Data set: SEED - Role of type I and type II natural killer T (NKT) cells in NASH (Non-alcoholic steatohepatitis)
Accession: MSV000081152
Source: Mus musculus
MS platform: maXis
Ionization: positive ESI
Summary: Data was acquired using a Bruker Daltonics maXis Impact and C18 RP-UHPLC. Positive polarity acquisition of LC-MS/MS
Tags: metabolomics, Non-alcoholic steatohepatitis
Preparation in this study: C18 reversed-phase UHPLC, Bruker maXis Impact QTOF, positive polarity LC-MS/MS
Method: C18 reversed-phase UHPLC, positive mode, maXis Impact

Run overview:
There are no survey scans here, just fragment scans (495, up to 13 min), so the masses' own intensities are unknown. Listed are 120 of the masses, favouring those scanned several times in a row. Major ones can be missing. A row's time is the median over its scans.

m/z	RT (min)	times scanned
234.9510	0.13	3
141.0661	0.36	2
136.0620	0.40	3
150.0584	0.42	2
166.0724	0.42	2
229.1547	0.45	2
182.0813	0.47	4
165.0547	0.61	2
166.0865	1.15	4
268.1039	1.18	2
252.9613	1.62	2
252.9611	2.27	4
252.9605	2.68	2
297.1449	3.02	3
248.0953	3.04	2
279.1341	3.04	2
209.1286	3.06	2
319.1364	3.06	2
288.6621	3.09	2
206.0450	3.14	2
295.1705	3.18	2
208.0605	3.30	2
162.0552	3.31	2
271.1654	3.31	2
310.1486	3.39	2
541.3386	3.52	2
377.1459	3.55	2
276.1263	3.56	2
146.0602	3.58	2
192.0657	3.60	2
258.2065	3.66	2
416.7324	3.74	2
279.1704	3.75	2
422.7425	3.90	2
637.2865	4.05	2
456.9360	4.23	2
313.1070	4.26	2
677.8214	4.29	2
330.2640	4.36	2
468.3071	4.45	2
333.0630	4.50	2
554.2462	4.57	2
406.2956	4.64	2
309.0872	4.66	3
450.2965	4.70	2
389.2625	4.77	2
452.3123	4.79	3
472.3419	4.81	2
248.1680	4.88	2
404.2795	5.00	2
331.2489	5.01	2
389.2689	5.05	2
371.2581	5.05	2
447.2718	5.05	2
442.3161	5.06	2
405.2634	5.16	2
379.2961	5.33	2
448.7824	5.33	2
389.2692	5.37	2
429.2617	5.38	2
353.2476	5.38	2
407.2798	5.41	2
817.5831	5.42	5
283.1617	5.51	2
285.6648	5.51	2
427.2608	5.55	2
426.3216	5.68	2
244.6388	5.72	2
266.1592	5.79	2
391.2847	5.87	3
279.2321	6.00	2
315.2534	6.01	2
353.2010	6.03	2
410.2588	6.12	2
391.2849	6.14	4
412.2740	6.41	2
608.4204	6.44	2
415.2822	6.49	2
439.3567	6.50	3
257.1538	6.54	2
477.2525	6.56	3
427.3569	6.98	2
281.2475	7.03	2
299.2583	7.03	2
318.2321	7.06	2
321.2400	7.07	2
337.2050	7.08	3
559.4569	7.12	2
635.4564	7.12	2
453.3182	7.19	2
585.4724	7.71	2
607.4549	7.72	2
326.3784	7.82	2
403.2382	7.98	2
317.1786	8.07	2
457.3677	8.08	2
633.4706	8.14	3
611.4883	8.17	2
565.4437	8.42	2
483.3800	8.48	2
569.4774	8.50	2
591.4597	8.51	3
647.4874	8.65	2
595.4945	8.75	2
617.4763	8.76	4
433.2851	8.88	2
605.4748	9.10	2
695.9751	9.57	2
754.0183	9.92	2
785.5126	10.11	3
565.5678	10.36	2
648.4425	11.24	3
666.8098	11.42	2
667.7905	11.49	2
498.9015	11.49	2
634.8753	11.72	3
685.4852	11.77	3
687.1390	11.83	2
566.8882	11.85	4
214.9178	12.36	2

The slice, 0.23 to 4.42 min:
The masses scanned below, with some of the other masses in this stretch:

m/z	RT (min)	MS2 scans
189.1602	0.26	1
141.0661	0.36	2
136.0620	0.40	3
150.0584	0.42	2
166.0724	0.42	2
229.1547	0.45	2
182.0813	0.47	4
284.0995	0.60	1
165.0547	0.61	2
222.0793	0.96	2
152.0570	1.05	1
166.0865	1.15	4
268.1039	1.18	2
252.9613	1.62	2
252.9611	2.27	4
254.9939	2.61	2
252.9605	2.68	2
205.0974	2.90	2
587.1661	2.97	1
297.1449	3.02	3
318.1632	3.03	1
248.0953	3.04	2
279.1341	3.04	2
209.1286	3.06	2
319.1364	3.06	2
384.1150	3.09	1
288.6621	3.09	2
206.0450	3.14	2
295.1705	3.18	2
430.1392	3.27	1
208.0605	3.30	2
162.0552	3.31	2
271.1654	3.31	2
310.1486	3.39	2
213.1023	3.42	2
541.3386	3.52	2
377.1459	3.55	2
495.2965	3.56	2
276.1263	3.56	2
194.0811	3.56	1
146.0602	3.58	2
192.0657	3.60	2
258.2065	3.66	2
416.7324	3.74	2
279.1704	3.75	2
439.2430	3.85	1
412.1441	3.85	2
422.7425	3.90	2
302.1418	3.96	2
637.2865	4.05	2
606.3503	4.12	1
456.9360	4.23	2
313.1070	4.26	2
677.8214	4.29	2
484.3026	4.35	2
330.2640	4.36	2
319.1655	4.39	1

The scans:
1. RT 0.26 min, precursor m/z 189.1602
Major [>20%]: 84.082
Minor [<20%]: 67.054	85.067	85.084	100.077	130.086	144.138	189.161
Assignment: C9H20N2O2, seen as [M+H]+. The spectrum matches Nepsilon,nepsilon,nepsilon-trimethyllysine, C(N)(CCCC[N+](C)(C)C)C(=O)[O-] (MSI level 2).
Peak assignments:
67.054: C5H7+
84.082: C5H10N+
130.086: C6H12NO2+
144.138: C8H18NO+
189.161: C9H21N2O2+ precursor

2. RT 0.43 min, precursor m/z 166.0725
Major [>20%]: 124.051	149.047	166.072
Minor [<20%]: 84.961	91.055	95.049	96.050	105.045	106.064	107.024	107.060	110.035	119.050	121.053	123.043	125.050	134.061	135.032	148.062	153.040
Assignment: C6H8N5O+; most likely C6H7N5O as [M+H]+. No structure assigned. (p = 0.97). Likely class: Imidazopyrimidines.
Peak assignments:
107.024: C5H3N2O+
124.051: C5H6N3O+
149.047: C6H5N4O+
166.072: C6H8N5O+ precursor
Chance of each structure for C6H7N5O [M+H]+:
7-MeG, Cn1cnc2nc(N)nc(O)c21 (0.37)
9-Methylguanine, Cn1cnc2c(O)nc(N)nc21 (0.05)
something else (0.58)

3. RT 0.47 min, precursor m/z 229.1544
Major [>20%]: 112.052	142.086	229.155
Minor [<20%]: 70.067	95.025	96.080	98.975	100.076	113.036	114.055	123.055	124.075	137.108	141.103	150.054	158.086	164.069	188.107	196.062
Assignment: Composition C11H21N2O3+; not identified further. (p = 0.91).
Peak assignments:
95.025: C4H3N2O+
96.080: C6H10N+
100.076: C5H10NO+
123.055: C6H7N2O+
124.075: C7H10NO+
137.108: C8H13N2+
142.086: C7H12NO2+
229.155: C11H21N2O3+ precursor

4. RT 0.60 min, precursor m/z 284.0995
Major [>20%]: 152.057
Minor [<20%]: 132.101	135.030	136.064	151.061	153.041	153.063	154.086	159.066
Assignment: C10H14N5O5+; most likely C10H13N5O5 as [M+H]+. No structure assigned. (p = 0.96). Likely class: Purine nucleosides.
Peak assignments:
152.057: C5H6N5O+
153.041: C5H5N4O2+
154.086: C8H12NO2+
Chance of each structure for C10H13N5O5 [M+H]+:
Guanosine, Nc1nc2c(ncn2C2OC(CO)C(O)C2O)c(=O)[nH]1 (0.41)
something else (0.59)

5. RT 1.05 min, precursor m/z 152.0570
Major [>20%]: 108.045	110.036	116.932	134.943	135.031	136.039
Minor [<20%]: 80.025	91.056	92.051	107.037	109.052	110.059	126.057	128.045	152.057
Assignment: Composition C5H6N5O+; not identified further. (p = 1.00).
Peak assignments:
80.025: C3H2N3+
110.036: C4H4N3O+
110.059: C4H6N4+•
135.031: C5H3N4O+
136.039: C5H4N4O+•
152.057: C5H6N5O+ precursor

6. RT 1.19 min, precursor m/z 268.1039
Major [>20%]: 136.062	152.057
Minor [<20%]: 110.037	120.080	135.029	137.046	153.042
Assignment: C10H14N5O4+; most likely C10H13N5O4 as [M+H]+. No structure assigned. (p = 0.98). Likely class: Purine nucleosides.
Peak assignments:
120.080: C8H10N+
135.029: C5H3N4O+
136.062: C5H6N5+
137.046: C5H5N4O+
152.057: C5H6N5O+

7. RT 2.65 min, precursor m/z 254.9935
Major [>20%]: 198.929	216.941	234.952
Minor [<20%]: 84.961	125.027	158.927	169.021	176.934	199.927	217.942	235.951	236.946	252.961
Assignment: Reads as inorganic or metal-containing ion. (p = 0.80)

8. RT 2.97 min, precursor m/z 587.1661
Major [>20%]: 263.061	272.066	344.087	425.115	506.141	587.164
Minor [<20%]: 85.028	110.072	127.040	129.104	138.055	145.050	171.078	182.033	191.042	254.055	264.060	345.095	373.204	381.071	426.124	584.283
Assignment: Neutral losses: C6H10O5 to 425.115, C12H20O10 to 263.061. Small ions: 85.028 C4H5O2+.

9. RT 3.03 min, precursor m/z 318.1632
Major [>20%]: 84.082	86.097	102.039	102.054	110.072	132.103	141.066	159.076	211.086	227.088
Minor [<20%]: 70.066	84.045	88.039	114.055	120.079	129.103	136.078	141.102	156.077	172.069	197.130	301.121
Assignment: Small ions: 129.103 C6H13N2O+, 114.055 C5H8NO2+, 102.054 C4H8NO2+, 88.039 C3H6NO2+, 86.097 C5H12N+, 84.045 C4H6NO+. Commonly read as 86.097 (leucine or isoleucine immonium), 84.045 (glutamate or glutamine fragment), though other structures fit.

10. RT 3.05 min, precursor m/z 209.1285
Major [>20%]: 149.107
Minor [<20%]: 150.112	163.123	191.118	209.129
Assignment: Composition C11H17N2O2+; not identified further. (p = 0.99).
Peak assignments:
149.107: C9H13N2+
191.118: C11H15N2O+
209.129: C11H17N2O2+ precursor

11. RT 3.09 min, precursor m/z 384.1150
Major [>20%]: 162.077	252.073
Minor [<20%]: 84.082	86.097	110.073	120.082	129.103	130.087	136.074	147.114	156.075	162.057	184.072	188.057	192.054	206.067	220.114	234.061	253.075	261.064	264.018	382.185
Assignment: [M+H]+ of C14H17N5O8, probably S-N6-succinyladenosine, O=C(O)CC(Nc1ncnc2c1ncn2C1OC(CO)C(O)C1O)C(=O)O. (p = 0.89).
Peak assignments:
86.097: C5H12N+
120.082: C8H10N+
129.103: C6H13N2O+
130.087: C6H12NO2+
162.077: C7H8N5+
184.072: C7H10N3O3+
188.057: C8H6N5O+
234.061: C8H12NO7+
252.073: C9H10N5O4+ (*n1cnc2c(NC(CC(=O)O)C(=O)O)ncnc21)
Chance of each structure for C14H17N5O8 [M+H]+:
S-N6-succinyladenosine, O=C(O)CC(Nc1ncnc2c1ncn2C1OC(CO)C(O)C1O)C(=O)O (0.89)
something else (0.11)

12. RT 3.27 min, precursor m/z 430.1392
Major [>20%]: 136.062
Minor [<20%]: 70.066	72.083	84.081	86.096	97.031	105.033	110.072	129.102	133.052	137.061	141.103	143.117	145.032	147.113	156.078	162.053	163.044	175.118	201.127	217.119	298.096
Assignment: Small ions: 147.113 C6H15N2O2+, 141.103 C7H13N2O+, 136.062 C5H6N5+, 110.072 C5H8N3+, 86.096 C5H12N+, 84.081 C5H10N+. Commonly read as 136.062 (protonated adenine), 110.072 (histidine immonium), though other structures fit.

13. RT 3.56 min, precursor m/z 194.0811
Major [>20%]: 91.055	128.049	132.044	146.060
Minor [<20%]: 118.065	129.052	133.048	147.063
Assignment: Composition C10H12NO3+; not identified further. (p = 0.99).
Peak assignments:
91.055: C7H7+
118.065: C8H8N+
128.049: C9H6N+
132.044: C8H6NO+
146.060: C9H8NO+

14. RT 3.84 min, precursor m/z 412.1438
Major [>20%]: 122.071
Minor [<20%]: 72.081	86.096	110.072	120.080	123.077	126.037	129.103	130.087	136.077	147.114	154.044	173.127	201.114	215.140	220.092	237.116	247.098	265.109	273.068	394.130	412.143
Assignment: Small ions: 129.103 C6H13N2O+, 122.071 C6H8N3+, 86.096 C5H12N+. Tentative formulas, best first: C20H22N5O3S+, score 0.41.

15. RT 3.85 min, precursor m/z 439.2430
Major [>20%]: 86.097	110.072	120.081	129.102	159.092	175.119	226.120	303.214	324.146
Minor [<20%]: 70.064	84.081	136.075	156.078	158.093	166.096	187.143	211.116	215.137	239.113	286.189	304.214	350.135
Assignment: Small ions: 159.092 C10H11N2+, 120.081 C8H10N+, 84.081 C5H10N+. Commonly read as 159.092 (tryptophan immonium), 120.081 (phenylalanine immonium), 84.081 (lysine or pipecolate immonium), though other structures fit.

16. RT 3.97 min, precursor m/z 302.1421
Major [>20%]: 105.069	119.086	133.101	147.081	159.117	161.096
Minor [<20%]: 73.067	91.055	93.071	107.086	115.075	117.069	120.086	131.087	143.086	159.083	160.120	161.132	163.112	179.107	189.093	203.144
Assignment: Small ions: 163.112 C11H15O+, 159.117 C12H15+, 143.086 C11H11+, 133.101 C10H13+, 119.086 C9H11+, 107.086 C8H11+, 105.069 C8H9+, 91.055 C7H7+. Commonly read as 91.055 (benzyl or tropylium), though other structures fit. Tentative formulas, best first: C14H24NO4S+, score 0.48.

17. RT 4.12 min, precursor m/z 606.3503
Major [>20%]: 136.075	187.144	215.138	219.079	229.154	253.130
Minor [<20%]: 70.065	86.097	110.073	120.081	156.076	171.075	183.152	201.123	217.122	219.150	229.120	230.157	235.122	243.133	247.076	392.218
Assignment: C30H48N5O8+; most likely C30H47N5O8 as [M+H]+. No structure assigned. (p = 0.93).
Peak assignments:
70.065: C4H8N+
86.097: C5H12N+
120.081: C8H10N+
136.075: C8H10NO+
171.075: C5H9N5O2+•
187.144: C9H19N2O2+
201.123: C9H17N2O3+
217.122: C14H17O2+
219.079: C14H9N3+•
219.150: C13H19N2O+
229.154: C11H21N2O3+
243.133: C11H19N2O4+
247.076: C17H11O2+
253.130: C11H17N4O3+
392.218: C20H30N3O5+

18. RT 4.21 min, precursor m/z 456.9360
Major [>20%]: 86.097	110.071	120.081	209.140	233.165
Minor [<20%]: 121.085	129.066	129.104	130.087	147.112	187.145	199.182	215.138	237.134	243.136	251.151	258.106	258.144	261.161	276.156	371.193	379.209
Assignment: Small ions: 130.087 C6H12NO2+, 129.066 C5H9N2O2+, 120.081 C8H10N+, 110.071 C5H8N3+, 86.097 C5H12N+. Commonly read as 120.081 (phenylalanine immonium), 110.071 (histidine immonium), 86.097 (leucine or isoleucine immonium), though other structures fit.

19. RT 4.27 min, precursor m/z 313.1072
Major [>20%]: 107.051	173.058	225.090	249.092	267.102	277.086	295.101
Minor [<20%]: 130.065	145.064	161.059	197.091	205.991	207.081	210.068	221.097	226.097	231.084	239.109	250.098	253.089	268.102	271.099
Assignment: C18H17O5+; most likely C18H16O5 as [M+H]+. No structure assigned. This scan alone may not settle the call. (p = 0.84).
Peak assignments:
161.059: C10H9O2+
207.081: C15H11O+
210.068: C14H10O2+•
221.097: C16H13O+
249.092: C17H13O2+
267.102: C17H15O3+
277.086: C18H13O3+

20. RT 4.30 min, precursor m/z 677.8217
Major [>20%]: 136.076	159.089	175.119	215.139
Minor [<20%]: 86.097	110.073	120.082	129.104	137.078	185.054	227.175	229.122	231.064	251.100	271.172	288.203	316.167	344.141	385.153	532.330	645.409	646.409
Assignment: Small ions: 136.076 C8H10NO+, 86.097 C5H12N+. Commonly read as 136.076 (tyrosine immonium), 86.097 (leucine or isoleucine immonium), though other structures fit.

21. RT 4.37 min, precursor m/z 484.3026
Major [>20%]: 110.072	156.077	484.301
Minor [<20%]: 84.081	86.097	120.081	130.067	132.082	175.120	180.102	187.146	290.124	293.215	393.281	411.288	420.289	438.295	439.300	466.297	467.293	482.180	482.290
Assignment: Small ions: 156.077 C6H10N3O2+, 120.081 C8H10N+, 86.097 C5H12N+, 84.081 C5H10N+. Commonly read as 120.081 (phenylalanine immonium), 86.097 (leucine or isoleucine immonium), 84.081 (lysine or pipecolate immonium), though other structures fit.

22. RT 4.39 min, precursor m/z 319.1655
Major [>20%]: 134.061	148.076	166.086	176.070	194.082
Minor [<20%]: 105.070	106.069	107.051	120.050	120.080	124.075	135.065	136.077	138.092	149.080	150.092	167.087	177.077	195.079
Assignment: C17H23N2O4+; most likely C17H22N2O4 as [M+H]+. No structure assigned. (p = 0.87).
Peak assignments:
105.070: C8H9+
120.080: C8H10N+
134.061: C8H8NO+
136.077: C8H10NO+
138.092: C8H12NO+
148.076: C9H10NO+
150.092: C9H12NO+
166.086: C9H12NO2+
167.087: C13H11+
176.070: C10H10NO2+
194.082: C10H12NO3+

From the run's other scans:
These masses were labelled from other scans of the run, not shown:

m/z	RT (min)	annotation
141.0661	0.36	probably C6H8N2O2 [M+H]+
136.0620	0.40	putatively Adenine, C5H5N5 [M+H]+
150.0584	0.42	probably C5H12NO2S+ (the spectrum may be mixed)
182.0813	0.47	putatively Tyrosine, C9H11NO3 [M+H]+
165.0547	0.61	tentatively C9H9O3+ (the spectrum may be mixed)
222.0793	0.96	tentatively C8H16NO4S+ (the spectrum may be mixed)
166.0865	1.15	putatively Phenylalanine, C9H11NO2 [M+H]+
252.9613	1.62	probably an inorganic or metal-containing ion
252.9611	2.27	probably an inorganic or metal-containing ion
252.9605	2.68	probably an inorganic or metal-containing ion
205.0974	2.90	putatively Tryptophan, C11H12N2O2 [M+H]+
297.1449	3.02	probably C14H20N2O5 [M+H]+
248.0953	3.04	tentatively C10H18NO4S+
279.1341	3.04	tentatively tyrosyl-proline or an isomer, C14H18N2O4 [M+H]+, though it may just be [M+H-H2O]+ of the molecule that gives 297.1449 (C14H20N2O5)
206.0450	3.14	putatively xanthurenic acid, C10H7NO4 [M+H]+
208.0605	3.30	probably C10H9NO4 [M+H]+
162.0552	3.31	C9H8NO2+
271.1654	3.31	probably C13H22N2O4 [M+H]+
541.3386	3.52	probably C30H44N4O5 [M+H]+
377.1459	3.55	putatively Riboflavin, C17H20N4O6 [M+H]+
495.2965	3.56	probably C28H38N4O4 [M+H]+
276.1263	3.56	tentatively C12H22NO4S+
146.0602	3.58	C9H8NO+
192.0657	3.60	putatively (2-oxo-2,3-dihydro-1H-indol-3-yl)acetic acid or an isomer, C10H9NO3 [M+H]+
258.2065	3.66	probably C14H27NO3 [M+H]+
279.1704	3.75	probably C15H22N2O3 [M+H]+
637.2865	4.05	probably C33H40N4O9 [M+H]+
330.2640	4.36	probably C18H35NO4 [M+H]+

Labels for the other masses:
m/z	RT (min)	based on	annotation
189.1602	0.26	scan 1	putatively Nepsilon,nepsilon,nepsilon-trimethyllysine, C9H20N2O2 [M+H]+
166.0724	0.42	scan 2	probably C6H7N5O [M+H]+
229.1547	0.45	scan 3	C11H21N2O3+
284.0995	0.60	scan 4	probably C10H13N5O5 [M+H]+
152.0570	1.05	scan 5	C5H6N5O+
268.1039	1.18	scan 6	probably C10H13N5O4 [M+H]+
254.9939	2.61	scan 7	probably an inorganic or metal-containing ion
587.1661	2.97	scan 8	unknown
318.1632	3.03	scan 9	unknown
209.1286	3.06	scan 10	C11H17N2O2+
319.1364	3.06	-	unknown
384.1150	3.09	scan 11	likely S-N6-succinyladenosine, C14H17N5O8 [M+H]+
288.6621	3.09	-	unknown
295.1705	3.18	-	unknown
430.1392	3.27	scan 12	unknown
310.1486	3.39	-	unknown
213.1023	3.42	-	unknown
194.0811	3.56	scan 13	C10H12NO3+
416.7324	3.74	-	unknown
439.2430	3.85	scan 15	unknown
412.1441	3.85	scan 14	unknown
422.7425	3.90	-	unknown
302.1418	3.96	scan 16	unknown
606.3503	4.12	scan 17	probably C30H47N5O8 [M+H]+
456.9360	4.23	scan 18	unknown
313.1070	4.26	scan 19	probably C18H16O5 [M+H]+
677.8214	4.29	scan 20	unknown
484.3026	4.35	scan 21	unknown
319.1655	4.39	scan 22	probably C17H22N2O4 [M+H]+